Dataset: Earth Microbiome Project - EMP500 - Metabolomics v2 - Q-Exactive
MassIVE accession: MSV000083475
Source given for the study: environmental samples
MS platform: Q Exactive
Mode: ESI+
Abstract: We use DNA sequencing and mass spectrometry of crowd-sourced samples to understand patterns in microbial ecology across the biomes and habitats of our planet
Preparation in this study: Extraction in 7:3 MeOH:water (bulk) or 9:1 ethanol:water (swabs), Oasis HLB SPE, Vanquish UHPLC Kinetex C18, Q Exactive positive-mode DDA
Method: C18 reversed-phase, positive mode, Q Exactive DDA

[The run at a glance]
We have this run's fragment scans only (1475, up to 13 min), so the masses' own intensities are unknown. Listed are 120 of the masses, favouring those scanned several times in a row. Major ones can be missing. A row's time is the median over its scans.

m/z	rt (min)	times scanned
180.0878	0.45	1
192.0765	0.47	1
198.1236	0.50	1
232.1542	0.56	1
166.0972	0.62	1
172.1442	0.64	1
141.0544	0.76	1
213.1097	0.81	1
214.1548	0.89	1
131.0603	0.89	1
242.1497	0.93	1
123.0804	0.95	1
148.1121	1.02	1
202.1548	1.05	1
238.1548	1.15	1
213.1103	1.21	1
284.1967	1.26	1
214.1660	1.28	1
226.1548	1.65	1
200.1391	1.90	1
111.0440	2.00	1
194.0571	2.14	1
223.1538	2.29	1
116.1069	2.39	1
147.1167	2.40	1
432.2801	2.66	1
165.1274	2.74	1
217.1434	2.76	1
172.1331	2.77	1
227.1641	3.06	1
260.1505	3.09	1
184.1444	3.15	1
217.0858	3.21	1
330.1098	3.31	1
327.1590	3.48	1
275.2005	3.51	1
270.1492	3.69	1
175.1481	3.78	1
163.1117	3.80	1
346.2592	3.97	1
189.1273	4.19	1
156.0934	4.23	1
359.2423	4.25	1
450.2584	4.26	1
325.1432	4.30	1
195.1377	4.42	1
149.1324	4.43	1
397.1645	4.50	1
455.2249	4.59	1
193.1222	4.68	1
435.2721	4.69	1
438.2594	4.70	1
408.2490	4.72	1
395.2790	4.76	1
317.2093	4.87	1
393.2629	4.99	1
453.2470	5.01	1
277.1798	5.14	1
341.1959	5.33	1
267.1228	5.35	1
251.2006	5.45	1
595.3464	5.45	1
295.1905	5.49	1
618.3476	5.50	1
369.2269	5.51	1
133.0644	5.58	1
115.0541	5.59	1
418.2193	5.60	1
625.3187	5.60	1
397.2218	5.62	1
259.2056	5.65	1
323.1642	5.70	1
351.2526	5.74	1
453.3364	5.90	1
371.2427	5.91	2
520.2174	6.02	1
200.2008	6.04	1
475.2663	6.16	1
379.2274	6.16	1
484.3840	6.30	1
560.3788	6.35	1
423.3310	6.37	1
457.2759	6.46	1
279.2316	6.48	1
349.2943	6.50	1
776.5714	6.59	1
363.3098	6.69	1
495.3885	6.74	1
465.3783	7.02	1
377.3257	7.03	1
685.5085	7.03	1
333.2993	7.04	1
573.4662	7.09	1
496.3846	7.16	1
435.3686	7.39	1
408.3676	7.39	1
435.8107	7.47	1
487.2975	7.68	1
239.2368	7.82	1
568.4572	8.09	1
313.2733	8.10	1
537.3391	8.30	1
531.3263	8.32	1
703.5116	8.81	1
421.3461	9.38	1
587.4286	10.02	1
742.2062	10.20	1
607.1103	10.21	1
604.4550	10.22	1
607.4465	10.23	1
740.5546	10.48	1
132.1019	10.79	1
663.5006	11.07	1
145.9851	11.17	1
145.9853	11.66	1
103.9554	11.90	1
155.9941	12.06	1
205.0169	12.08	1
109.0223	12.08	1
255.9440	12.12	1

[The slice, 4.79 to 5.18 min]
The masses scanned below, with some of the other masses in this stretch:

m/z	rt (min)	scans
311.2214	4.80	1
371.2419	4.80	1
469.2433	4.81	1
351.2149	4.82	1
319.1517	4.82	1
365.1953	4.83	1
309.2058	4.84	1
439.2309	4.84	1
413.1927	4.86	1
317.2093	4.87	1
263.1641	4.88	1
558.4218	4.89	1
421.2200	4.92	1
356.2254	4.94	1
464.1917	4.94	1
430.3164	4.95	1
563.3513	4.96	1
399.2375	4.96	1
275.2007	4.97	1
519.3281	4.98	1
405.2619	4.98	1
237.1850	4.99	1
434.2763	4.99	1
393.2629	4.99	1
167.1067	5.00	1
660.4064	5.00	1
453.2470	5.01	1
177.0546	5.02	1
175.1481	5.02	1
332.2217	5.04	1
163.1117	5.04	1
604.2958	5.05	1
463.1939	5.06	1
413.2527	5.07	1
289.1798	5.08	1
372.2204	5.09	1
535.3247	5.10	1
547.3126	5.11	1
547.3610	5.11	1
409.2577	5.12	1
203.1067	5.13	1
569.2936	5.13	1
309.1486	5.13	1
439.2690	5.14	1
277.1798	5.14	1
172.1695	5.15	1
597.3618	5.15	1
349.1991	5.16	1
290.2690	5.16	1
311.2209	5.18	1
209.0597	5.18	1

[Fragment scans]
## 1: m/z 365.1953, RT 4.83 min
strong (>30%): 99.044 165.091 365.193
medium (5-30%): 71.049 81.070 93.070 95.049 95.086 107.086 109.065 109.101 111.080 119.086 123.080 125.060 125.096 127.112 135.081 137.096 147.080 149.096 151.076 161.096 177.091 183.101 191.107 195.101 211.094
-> The ion is C20H29O6+. Another ion of the same compound would help confirm this.
Peak formulas, by exact mass: 365.193 precursor | 195.101 C11H15O3+ | 191.107 C12H15O2+ | 183.101 C10H15O3+ | 177.091 C11H13O2+ | 165.091 C10H13O2+ | 161.096 C11H13O+ | 151.076 C9H11O2+ | 149.096 C10H13O+ | 147.080 C10H11O+ | 137.096 C9H13O+ | 135.081 C9H11O+ | 127.112 C8H15O+ | 125.096 C8H13O+ | 125.060 C7H9O2+ | 123.080 C8H11O+ | 119.086 C9H11+ | 111.080 C7H11O+ | 109.101 C8H13+ | 109.065 C7H9O+ | 107.086 C8H11+ | 99.044 C5H7O2+ | 95.086 C7H11+ | 95.049 C6H7O+ | 93.070 C7H9+ | 81.070 C6H9+ | 71.049 C4H7O+

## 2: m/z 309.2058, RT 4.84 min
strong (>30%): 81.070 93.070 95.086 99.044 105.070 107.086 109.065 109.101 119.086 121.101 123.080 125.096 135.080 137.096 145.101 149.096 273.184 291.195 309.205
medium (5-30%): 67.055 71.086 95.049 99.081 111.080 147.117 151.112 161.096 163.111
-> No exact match. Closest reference: FA 18:3;O2 ([M+H-H2O]+ 293.2111), shifted by +15.9949 (+O). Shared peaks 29, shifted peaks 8. Ion formula C18H29O4+. The formula is firmer than the structure.
Peak formulas, by exact mass: 309.205 precursor | 291.195 C18H27O3+ | 163.111 C11H15O+ | 161.096 C11H13O+ | 151.112 C10H15O+ | 149.096 C10H13O+ | 147.117 C11H15+ | 145.101 C11H13+ | 137.096 C9H13O+ | 135.080 C9H11O+ | 125.096 C8H13O+ | 123.080 C8H11O+ | 121.101 C9H13+ | 119.086 C9H11+ | 111.080 C7H11O+ | 109.101 C8H13+ | 109.065 C7H9O+ | 107.086 C8H11+ | 105.070 C8H9+ | 99.081 C6H11O+ | 99.044 C5H7O2+ | 95.086 C7H11+ | 95.049 C6H7O+ | 93.070 C7H9+ | 81.070 C6H9+ | 71.086 C5H11+ | 67.055 C5H7+

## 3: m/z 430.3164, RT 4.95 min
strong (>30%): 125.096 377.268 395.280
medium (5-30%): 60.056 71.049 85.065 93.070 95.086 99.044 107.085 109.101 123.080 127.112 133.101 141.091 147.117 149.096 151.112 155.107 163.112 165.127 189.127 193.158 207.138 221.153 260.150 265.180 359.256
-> C23H44NO6+; most likely C23H40O6 as [M+NH4]+. No structure assigned.
Peak formulas, by exact mass: 395.280 C23H39O5+ | 377.268 C23H37O4+ | 221.153 C14H21O2+ | 207.138 C13H19O2+ | 193.158 C13H21O+ | 189.127 C13H17O+ | 165.127 C11H17O+ | 163.112 C11H15O+ | 155.107 C9H15O2+ | 151.112 C10H15O+ | 149.096 C10H13O+ | 147.117 C11H15+ | 141.091 C8H13O2+ | 133.101 C10H13+ | 127.112 C8H15O+ | 125.096 C8H13O+ | 123.080 C8H11O+ | 109.101 C8H13+ | 107.085 C8H11+ | 99.044 C5H7O2+ | 95.086 C7H11+ | 93.070 C7H9+ | 85.065 C5H9O+ | 71.049 C4H7O+

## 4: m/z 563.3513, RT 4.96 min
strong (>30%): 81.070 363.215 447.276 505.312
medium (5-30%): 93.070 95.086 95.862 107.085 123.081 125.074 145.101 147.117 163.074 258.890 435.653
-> Ion formula probably C31H51N2O5S+. Another ion of the same compound would help confirm this.

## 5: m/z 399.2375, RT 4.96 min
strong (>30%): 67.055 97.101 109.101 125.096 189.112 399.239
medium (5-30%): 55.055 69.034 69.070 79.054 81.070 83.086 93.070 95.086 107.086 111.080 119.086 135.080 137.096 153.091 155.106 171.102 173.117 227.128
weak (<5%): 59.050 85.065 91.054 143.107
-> C21H35O7+; most likely C21H34O7 as [M+H]+. No structure assigned.
Peak formulas, by exact mass: 399.239 precursor | 227.128 C12H19O4+ | 189.112 C9H17O4+ | 173.117 C9H17O3+ | 171.102 C9H15O3+ | 155.106 C9H15O2+ | 153.091 C9H13O2+ | 143.107 C8H15O2+ | 137.096 C9H13O+ | 135.080 C9H11O+ | 125.096 C8H13O+ | 119.086 C9H11+ | 111.080 C7H11O+ | 109.101 C8H13+ | 107.086 C8H11+ | 97.101 C7H13+ | 95.086 C7H11+ | 93.070 C7H9+ | 91.054 C7H7+ | 83.086 C6H11+ | 81.070 C6H9+ | 79.054 C6H7+ | 69.070 C5H9+ | 69.034 C4H5O+ | 67.055 C5H7+ | 55.055 C4H7+

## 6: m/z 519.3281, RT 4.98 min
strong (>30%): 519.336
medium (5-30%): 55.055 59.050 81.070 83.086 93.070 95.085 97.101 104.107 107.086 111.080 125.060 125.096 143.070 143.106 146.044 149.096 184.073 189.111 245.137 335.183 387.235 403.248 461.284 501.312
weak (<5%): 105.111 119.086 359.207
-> By mass alone: 149.096 C10H13O+, 143.106 C8H15O2+, 143.070 C7H11O3+, 125.096 C8H13O+, 125.060 C7H9O2+, 119.086 C9H11+, 111.080 C7H11O+, 107.086 C8H11+, 104.107 C5H14NO+, 97.101 C7H13+, 95.085 C7H11+, 93.070 C7H9+, 83.086 C6H11+, 81.070 C6H9+, 59.050 C3H7O+, 55.055 C4H7+. Possible markers: 104.107 (choline). Formula: undetermined. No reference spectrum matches.

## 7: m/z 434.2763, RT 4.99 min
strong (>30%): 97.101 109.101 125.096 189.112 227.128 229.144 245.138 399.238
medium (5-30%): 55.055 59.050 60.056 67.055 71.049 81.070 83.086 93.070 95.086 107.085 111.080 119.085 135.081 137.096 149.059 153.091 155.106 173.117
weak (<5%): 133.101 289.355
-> Ion formula probably C21H40NO8+.
Peak formulas, by exact mass: 399.238 C21H35O7+ | 245.138 C12H21O5+ | 229.144 C12H21O4+ | 227.128 C12H19O4+ | 189.112 C9H17O4+ | 173.117 C9H17O3+ | 155.106 C9H15O2+ | 153.091 C9H13O2+ | 137.096 C9H13O+ | 135.081 C9H11O+ | 133.101 C10H13+ | 125.096 C8H13O+ | 119.085 C9H11+ | 111.080 C7H11O+ | 109.101 C8H13+ | 107.085 C8H11+ | 97.101 C7H13+ | 95.086 C7H11+ | 93.070 C7H9+ | 83.086 C6H11+ | 81.070 C6H9+ | 71.049 C4H7O+ | 67.055 C5H7+ | 59.050 C3H7O+ | 55.055 C4H7+

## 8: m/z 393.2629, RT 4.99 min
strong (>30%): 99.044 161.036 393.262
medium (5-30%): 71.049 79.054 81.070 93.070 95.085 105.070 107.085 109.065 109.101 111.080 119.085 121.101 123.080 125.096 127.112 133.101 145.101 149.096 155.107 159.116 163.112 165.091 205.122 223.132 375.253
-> The ion is C23H37O5+. A better scan would help confirm this.
Peak formulas, by exact mass: 393.262 precursor | 375.253 C23H35O4+ | 223.132 C13H19O3+ | 205.122 C13H17O2+ | 165.091 C10H13O2+ | 163.112 C11H15O+ | 159.116 C12H15+ | 155.107 C9H15O2+ | 149.096 C10H13O+ | 145.101 C11H13+ | 133.101 C10H13+ | 127.112 C8H15O+ | 125.096 C8H13O+ | 123.080 C8H11O+ | 121.101 C9H13+ | 119.085 C9H11+ | 111.080 C7H11O+ | 109.101 C8H13+ | 109.065 C7H9O+ | 107.085 C8H11+ | 105.070 C8H9+ | 99.044 C5H7O2+ | 95.085 C7H11+ | 93.070 C7H9+ | 81.070 C6H9+ | 79.054 C6H7+ | 71.049 C4H7O+

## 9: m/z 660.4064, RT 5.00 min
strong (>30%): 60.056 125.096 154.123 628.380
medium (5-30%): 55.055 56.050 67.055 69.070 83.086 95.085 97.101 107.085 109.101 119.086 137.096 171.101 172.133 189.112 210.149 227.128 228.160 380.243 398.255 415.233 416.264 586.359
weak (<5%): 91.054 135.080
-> Neutral losses: CH4O to 628.380. By mass alone: 172.133 C9H18NO2+, 171.101 C9H15O3+, 154.123 C9H16NO+, 137.096 C9H13O+, 125.096 C8H13O+, 119.086 C9H11+, 109.101 C8H13+, 107.085 C8H11+, 97.101 C7H13+, 95.085 C7H11+, 83.086 C6H11+, 69.070 C5H9+, 67.055 C5H7+. Formula candidates: C32H58N3O11+ 0.11. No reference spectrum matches.

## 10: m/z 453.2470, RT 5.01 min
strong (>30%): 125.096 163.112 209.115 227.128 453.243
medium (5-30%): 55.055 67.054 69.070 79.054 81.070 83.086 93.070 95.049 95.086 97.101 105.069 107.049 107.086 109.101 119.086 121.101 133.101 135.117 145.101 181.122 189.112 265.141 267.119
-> The ion at 227.128 would be the monomer if this is a proton-bound dimer. By mass alone: 163.112 C11H15O+, 145.101 C11H13+, 135.117 C10H15+, 133.101 C10H13+, 125.096 C8H13O+, 121.101 C9H13+, 119.086 C9H11+, 109.101 C8H13+, 107.086 C8H11+, 107.049 C7H7O+, 105.069 C8H9+, 97.101 C7H13+, 95.086 C7H11+, 95.049 C6H7O+, 93.070 C7H9+, 83.086 C6H11+, 81.070 C6H9+, 79.054 C6H7+, 69.070 C5H9+, 67.054 C5H7+. Formula candidates: C24H37O8+ 0.18. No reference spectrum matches.

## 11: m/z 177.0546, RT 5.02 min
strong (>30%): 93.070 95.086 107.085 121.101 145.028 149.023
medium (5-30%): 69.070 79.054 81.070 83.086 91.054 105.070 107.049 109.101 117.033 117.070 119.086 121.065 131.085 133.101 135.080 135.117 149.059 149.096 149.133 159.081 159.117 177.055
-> The ion is C10H9O3+.

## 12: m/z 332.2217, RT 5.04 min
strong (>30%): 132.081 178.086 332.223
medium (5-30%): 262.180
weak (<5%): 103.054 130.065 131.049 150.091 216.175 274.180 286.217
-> Level 3: related to the [M+H]+ ion of Phe-C10:0, CCCCCCCCCC(=O)NC(Cc1ccccc1)C(=O)O, with +C (+12.0000 Da). (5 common, 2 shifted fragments) That gives C20H29NO3 ([M+H]+). The formula is firmer than the structure.
Peak formulas, by exact mass: 332.223 precursor | 178.086 C10H12NO2+ | 132.081 C9H10N+ | 131.049 C9H7O+ | 103.054 C8H7+

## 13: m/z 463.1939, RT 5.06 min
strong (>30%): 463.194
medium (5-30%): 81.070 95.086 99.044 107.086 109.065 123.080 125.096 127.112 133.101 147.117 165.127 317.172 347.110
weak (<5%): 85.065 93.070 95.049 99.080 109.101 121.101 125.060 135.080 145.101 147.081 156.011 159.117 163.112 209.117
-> Ion formula probably C22H32NaO9+. A better scan would help confirm this.
Peak formulas, by exact mass: 463.194 precursor | 347.110 C16H20NaO7+ | 317.172 C17H26NaO4+ | 209.117 C12H17O3+ | 165.127 C11H17O+ | 163.112 C11H15O+ | 159.117 C12H15+ | 147.117 C11H15+ | 147.081 C10H11O+ | 145.101 C11H13+ | 135.080 C9H11O+ | 133.101 C10H13+ | 127.112 C8H15O+ | 125.096 C8H13O+ | 125.060 C7H9O2+ | 123.080 C8H11O+ | 121.101 C9H13+ | 109.101 C8H13+ | 109.065 C7H9O+ | 107.086 C8H11+ | 99.080 C6H11O+ | 99.044 C5H7O2+ | 95.086 C7H11+ | 95.049 C6H7O+ | 93.070 C7H9+ | 85.065 C5H9O+ | 81.070 C6H9+

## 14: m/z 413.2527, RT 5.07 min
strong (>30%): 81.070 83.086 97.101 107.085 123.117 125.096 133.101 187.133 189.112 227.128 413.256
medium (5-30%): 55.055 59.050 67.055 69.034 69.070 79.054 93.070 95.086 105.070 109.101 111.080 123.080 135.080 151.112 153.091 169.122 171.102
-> Ion formula probably C22H37O7+.
Peak formulas, by exact mass: 413.256 precursor | 227.128 C12H19O4+ | 189.112 C9H17O4+ | 187.133 C10H19O3+ | 171.102 C9H15O3+ | 169.122 C10H17O2+ | 153.091 C9H13O2+ | 151.112 C10H15O+ | 135.080 C9H11O+ | 133.101 C10H13+ | 125.096 C8H13O+ | 123.117 C9H15+ | 123.080 C8H11O+ | 111.080 C7H11O+ | 109.101 C8H13+ | 107.085 C8H11+ | 105.070 C8H9+ | 97.101 C7H13+ | 95.086 C7H11+ | 93.070 C7H9+ | 83.086 C6H11+ | 81.070 C6H9+ | 79.054 C6H7+ | 69.070 C5H9+ | 69.034 C4H5O+ | 67.055 C5H7+ | 59.050 C3H7O+ | 55.055 C4H7+

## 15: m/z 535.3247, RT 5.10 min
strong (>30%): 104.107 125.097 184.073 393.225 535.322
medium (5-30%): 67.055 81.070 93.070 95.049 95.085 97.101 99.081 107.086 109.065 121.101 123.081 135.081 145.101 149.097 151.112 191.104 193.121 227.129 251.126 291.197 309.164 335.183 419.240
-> By mass alone: 145.101 C11H13+, 135.081 C9H11O+, 123.081 C8H11O+, 121.101 C9H13+, 109.065 C7H9O+, 107.086 C8H11+, 104.107 C5H14NO+, 99.081 C6H11O+, 97.101 C7H13+, 95.085 C7H11+, 95.049 C6H7O+, 93.070 C7H9+, 81.070 C6H9+, 67.055 C5H7+. Possible markers: 104.107 (choline). Formula: undetermined. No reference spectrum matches.

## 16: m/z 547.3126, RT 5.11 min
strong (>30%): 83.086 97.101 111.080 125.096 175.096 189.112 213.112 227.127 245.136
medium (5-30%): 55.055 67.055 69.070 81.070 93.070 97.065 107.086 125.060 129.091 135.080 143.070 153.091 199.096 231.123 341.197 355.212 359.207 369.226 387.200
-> Ion formula probably C27H47O11+.
Peak formulas, by exact mass: 387.200 C19H31O8+ | 369.226 C20H33O6+ | 359.207 C18H31O7+ | 355.212 C19H31O6+ | 231.123 C11H19O5+ | 227.127 C12H19O4+ | 213.112 C11H17O4+ | 199.096 C10H15O4+ | 189.112 C9H17O4+ | 175.096 C8H15O4+ | 153.091 C9H13O2+ | 143.070 C7H11O3+ | 135.080 C9H11O+ | 129.091 C7H13O2+ | 125.096 C8H13O+ | 125.060 C7H9O2+ | 111.080 C7H11O+ | 107.086 C8H11+ | 97.101 C7H13+ | 97.065 C6H9O+ | 93.070 C7H9+ | 83.086 C6H11+ | 81.070 C6H9+ | 69.070 C5H9+ | 67.055 C5H7+ | 55.055 C4H7+

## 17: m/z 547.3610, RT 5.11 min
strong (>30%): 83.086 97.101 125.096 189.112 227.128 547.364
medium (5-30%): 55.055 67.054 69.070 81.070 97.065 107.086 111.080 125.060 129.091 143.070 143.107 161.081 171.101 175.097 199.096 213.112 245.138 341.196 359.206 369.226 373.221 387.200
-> By mass alone: 171.101 C9H15O3+, 161.081 C7H13O4+, 143.107 C8H15O2+, 143.070 C7H11O3+, 129.091 C7H13O2+, 125.096 C8H13O+, 125.060 C7H9O2+, 111.080 C7H11O+, 107.086 C8H11+, 97.101 C7H13+, 97.065 C6H9O+, 83.086 C6H11+, 81.070 C6H9+, 69.070 C5H9+, 67.054 C5H7+. Formula candidates: C32H51O7+ 0.22. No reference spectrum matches.

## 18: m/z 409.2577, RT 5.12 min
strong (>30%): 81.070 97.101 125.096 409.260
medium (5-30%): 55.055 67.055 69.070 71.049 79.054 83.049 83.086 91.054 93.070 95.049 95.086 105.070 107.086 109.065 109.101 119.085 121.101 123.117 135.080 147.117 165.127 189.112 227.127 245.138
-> Formula candidates: C23H37O6+ 0.84. Assuming C23H37O6+: fragments: 245.138 C12H21O5+, 227.127 C12H19O4+, 189.112 C9H17O4+, 165.127 C11H17O+, 147.117 C11H15+, 135.080 C9H11O+, 125.096 C8H13O+, 123.117 C9H15+, 121.101 C9H13+, 119.085 C9H11+, 109.101 C8H13+, 109.065 C7H9O+, 107.086 C8H11+, 105.070 C8H9+, 97.101 C7H13+, 95.086 C7H11+, 95.049 C6H7O+, 93.070 C7H9+, 91.054 C7H7+, 83.086 C6H11+, 83.049 C5H7O+, 81.070 C6H9+, 79.054 C6H7+, 71.049 C4H7O+, 69.070 C5H9+, 67.055 C5H7+, 55.055 C4H7+. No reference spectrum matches.

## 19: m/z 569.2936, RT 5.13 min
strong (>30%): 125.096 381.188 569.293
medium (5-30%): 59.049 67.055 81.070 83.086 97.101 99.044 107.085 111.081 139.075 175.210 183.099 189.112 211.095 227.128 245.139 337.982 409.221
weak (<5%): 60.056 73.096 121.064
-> Ion formula probably C27H46NaO11+.
Peak formulas, by exact mass: 569.293 precursor | 409.221 C22H33O7+ | 381.188 C18H30NaO7+ | 245.139 C12H21O5+ | 227.128 C12H19O4+ | 211.095 C9H16NaO4+ | 189.112 C9H17O4+ | 183.099 C8H16NaO3+ | 139.075 C8H11O2+ | 125.096 C8H13O+ | 121.064 C8H9O+ | 111.081 C7H11O+ | 107.085 C8H11+ | 99.044 C5H7O2+ | 97.101 C7H13+ | 83.086 C6H11+ | 81.070 C6H9+ | 67.055 C5H7+ | 59.049 C3H7O+

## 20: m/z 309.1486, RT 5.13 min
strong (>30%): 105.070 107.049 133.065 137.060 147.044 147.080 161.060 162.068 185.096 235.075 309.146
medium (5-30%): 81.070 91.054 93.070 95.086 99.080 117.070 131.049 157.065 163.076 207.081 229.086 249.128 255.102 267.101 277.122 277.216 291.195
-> Neutral losses: CH4O to 277.122, C3H6 to 267.101, C2H4O2 to 249.128. Formula candidates: C20H21O3+ 0.87. Assuming C20H21O3+: fragment formulas: 277.122 C19H17O2+, 267.101 C17H15O3+, 255.102 C16H15O3+, 249.128 C18H17O+, 235.075 C16H11O2+, 229.086 C14H13O3+, 207.081 C15H11O+, 185.096 C13H13O+, 163.076 C10H11O2+, 161.060 C10H9O2+, 157.065 C11H9O+, 147.080 C10H11O+, 147.044 C9H7O2+, 137.060 C8H9O2+, 133.065 C9H9O+, 131.049 C9H7O+, 117.070 C9H9+, 107.049 C7H7O+, 105.070 C8H9+, 99.080 C6H11O+, 95.086 C7H11+, 93.070 C7H9+, 91.054 C7H7+, 81.070 C6H9+. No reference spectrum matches.

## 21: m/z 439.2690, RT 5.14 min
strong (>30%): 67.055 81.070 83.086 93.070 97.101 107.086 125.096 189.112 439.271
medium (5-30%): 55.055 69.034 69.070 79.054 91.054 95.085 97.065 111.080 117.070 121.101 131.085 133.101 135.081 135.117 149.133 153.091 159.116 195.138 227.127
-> Ion formula probably C24H39O7+.
Peak formulas, by exact mass: 439.271 precursor | 227.127 C12H19O4+ | 195.138 C12H19O2+ | 189.112 C9H17O4+ | 159.116 C12H15+ | 153.091 C9H13O2+ | 149.133 C11H17+ | 135.117 C10H15+ | 135.081 C9H11O+ | 133.101 C10H13+ | 131.085 C10H11+ | 125.096 C8H13O+ | 121.101 C9H13+ | 117.070 C9H9+ | 111.080 C7H11O+ | 107.086 C8H11+ | 97.101 C7H13+ | 97.065 C6H9O+ | 95.085 C7H11+ | 93.070 C7H9+ | 91.054 C7H7+ | 83.086 C6H11+ | 81.070 C6H9+ | 79.054 C6H7+ | 69.070 C5H9+ | 69.034 C4H5O+ | 67.055 C5H7+ | 55.055 C4H7+

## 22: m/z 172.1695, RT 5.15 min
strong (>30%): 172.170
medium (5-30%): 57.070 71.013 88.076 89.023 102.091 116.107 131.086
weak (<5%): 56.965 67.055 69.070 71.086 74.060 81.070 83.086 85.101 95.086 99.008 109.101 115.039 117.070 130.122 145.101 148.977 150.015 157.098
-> Likely Decanamide, CCCCCCCCCC(N)=O (C10H21NO, [M+H]+). Likely class: Fatty Acyls.
Candidates for C10H21NO [M+H]+, with the chance of each: Decanamide, CCCCCCCCCC(N)=O 70% | not listed 30%
Peak formulas, by exact mass: 172.170 precursor | 130.122 C7H16NO+ | 116.107 C6H14NO+ (*CCCCCC(N)=O) | 109.101 C8H13+ | 102.091 C5H12NO+ (*CCCCC(N)=O) | 95.086 C7H11+ | 88.076 C4H10NO+ (*CCCC(N)=O) | 85.101 C6H13+ (*CCCCCC) | 83.086 C6H11+ | 81.070 C6H9+ | 74.060 C3H8NO+ | 71.086 C5H11+ (*CCCCC) | 69.070 C5H9+ | 67.055 C5H7+ | 57.070 C4H9+ (*CCCC)

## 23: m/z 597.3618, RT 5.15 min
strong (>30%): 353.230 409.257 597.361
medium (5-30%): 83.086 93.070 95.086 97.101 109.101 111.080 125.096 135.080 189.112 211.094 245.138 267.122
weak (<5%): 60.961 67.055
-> C30H54NaO10+; most likely C30H54O10 as [M+Na]+. No structure assigned.
Peak formulas, by exact mass: 597.361 precursor | 353.230 C18H34NaO5+ | 267.122 C14H19O5+ | 245.138 C12H21O5+ | 211.094 C9H16NaO4+ | 189.112 C9H17O4+ | 135.080 C9H11O+ | 125.096 C8H13O+ | 111.080 C7H11O+ | 109.101 C8H13+ | 97.101 C7H13+ | 95.086 C7H11+ | 93.070 C7H9+ | 83.086 C6H11+ | 67.055 C5H7+

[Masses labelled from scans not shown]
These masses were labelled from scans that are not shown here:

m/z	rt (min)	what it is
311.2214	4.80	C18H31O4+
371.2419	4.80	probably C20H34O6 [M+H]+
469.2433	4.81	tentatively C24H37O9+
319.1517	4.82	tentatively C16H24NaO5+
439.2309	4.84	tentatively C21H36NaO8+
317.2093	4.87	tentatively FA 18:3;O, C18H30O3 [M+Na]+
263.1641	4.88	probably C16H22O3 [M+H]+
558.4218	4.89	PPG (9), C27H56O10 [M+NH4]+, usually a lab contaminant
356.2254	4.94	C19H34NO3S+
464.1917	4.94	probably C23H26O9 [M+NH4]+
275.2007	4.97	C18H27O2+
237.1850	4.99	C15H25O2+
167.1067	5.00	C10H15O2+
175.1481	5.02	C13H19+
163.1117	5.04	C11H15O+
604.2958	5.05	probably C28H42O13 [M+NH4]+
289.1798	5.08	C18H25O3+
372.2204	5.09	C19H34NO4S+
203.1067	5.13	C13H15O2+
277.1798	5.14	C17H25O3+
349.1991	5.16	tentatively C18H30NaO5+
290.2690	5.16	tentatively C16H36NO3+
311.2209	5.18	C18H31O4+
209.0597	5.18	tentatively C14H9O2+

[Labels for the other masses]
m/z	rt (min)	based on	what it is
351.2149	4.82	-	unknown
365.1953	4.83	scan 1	probably C20H29O6+
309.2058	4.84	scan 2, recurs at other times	C18H29O4+ (perhaps background, or a peak's tail)
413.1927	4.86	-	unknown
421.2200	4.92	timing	probably [M+Na]+ of the molecule that gives 399.2375 (C21H34O7)
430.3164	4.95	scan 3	probably C23H40O6 [M+NH4]+
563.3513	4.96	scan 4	tentatively C31H51N2O5S+
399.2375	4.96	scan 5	probably C21H34O7 [M+H]+
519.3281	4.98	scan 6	unknown
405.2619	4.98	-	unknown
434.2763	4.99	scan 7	tentatively C21H40NO8+
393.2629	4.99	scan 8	probably C23H37O5+
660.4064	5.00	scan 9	unknown
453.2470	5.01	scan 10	unknown
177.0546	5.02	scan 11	probably C10H9O3+
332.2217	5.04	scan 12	probably C20H29NO3 [M+H]+
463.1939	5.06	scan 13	tentatively C22H32NaO9+
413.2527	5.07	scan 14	tentatively C22H37O7+
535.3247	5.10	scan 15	unknown
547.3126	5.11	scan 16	tentatively C27H47O11+
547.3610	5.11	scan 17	unknown
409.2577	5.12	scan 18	unknown
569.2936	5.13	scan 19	tentatively C27H46NaO11+
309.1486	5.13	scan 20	unknown
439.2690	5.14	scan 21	tentatively C24H39O7+
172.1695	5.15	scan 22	likely Decanamide, C10H21NO [M+H]+
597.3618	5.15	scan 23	probably C30H54O10 [M+Na]+

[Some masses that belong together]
- At 4.96 min, 2 masses probably come from one molecule, C21H34O7: 399.2375 [M+H]+ and 421.2200 [M+Na]+.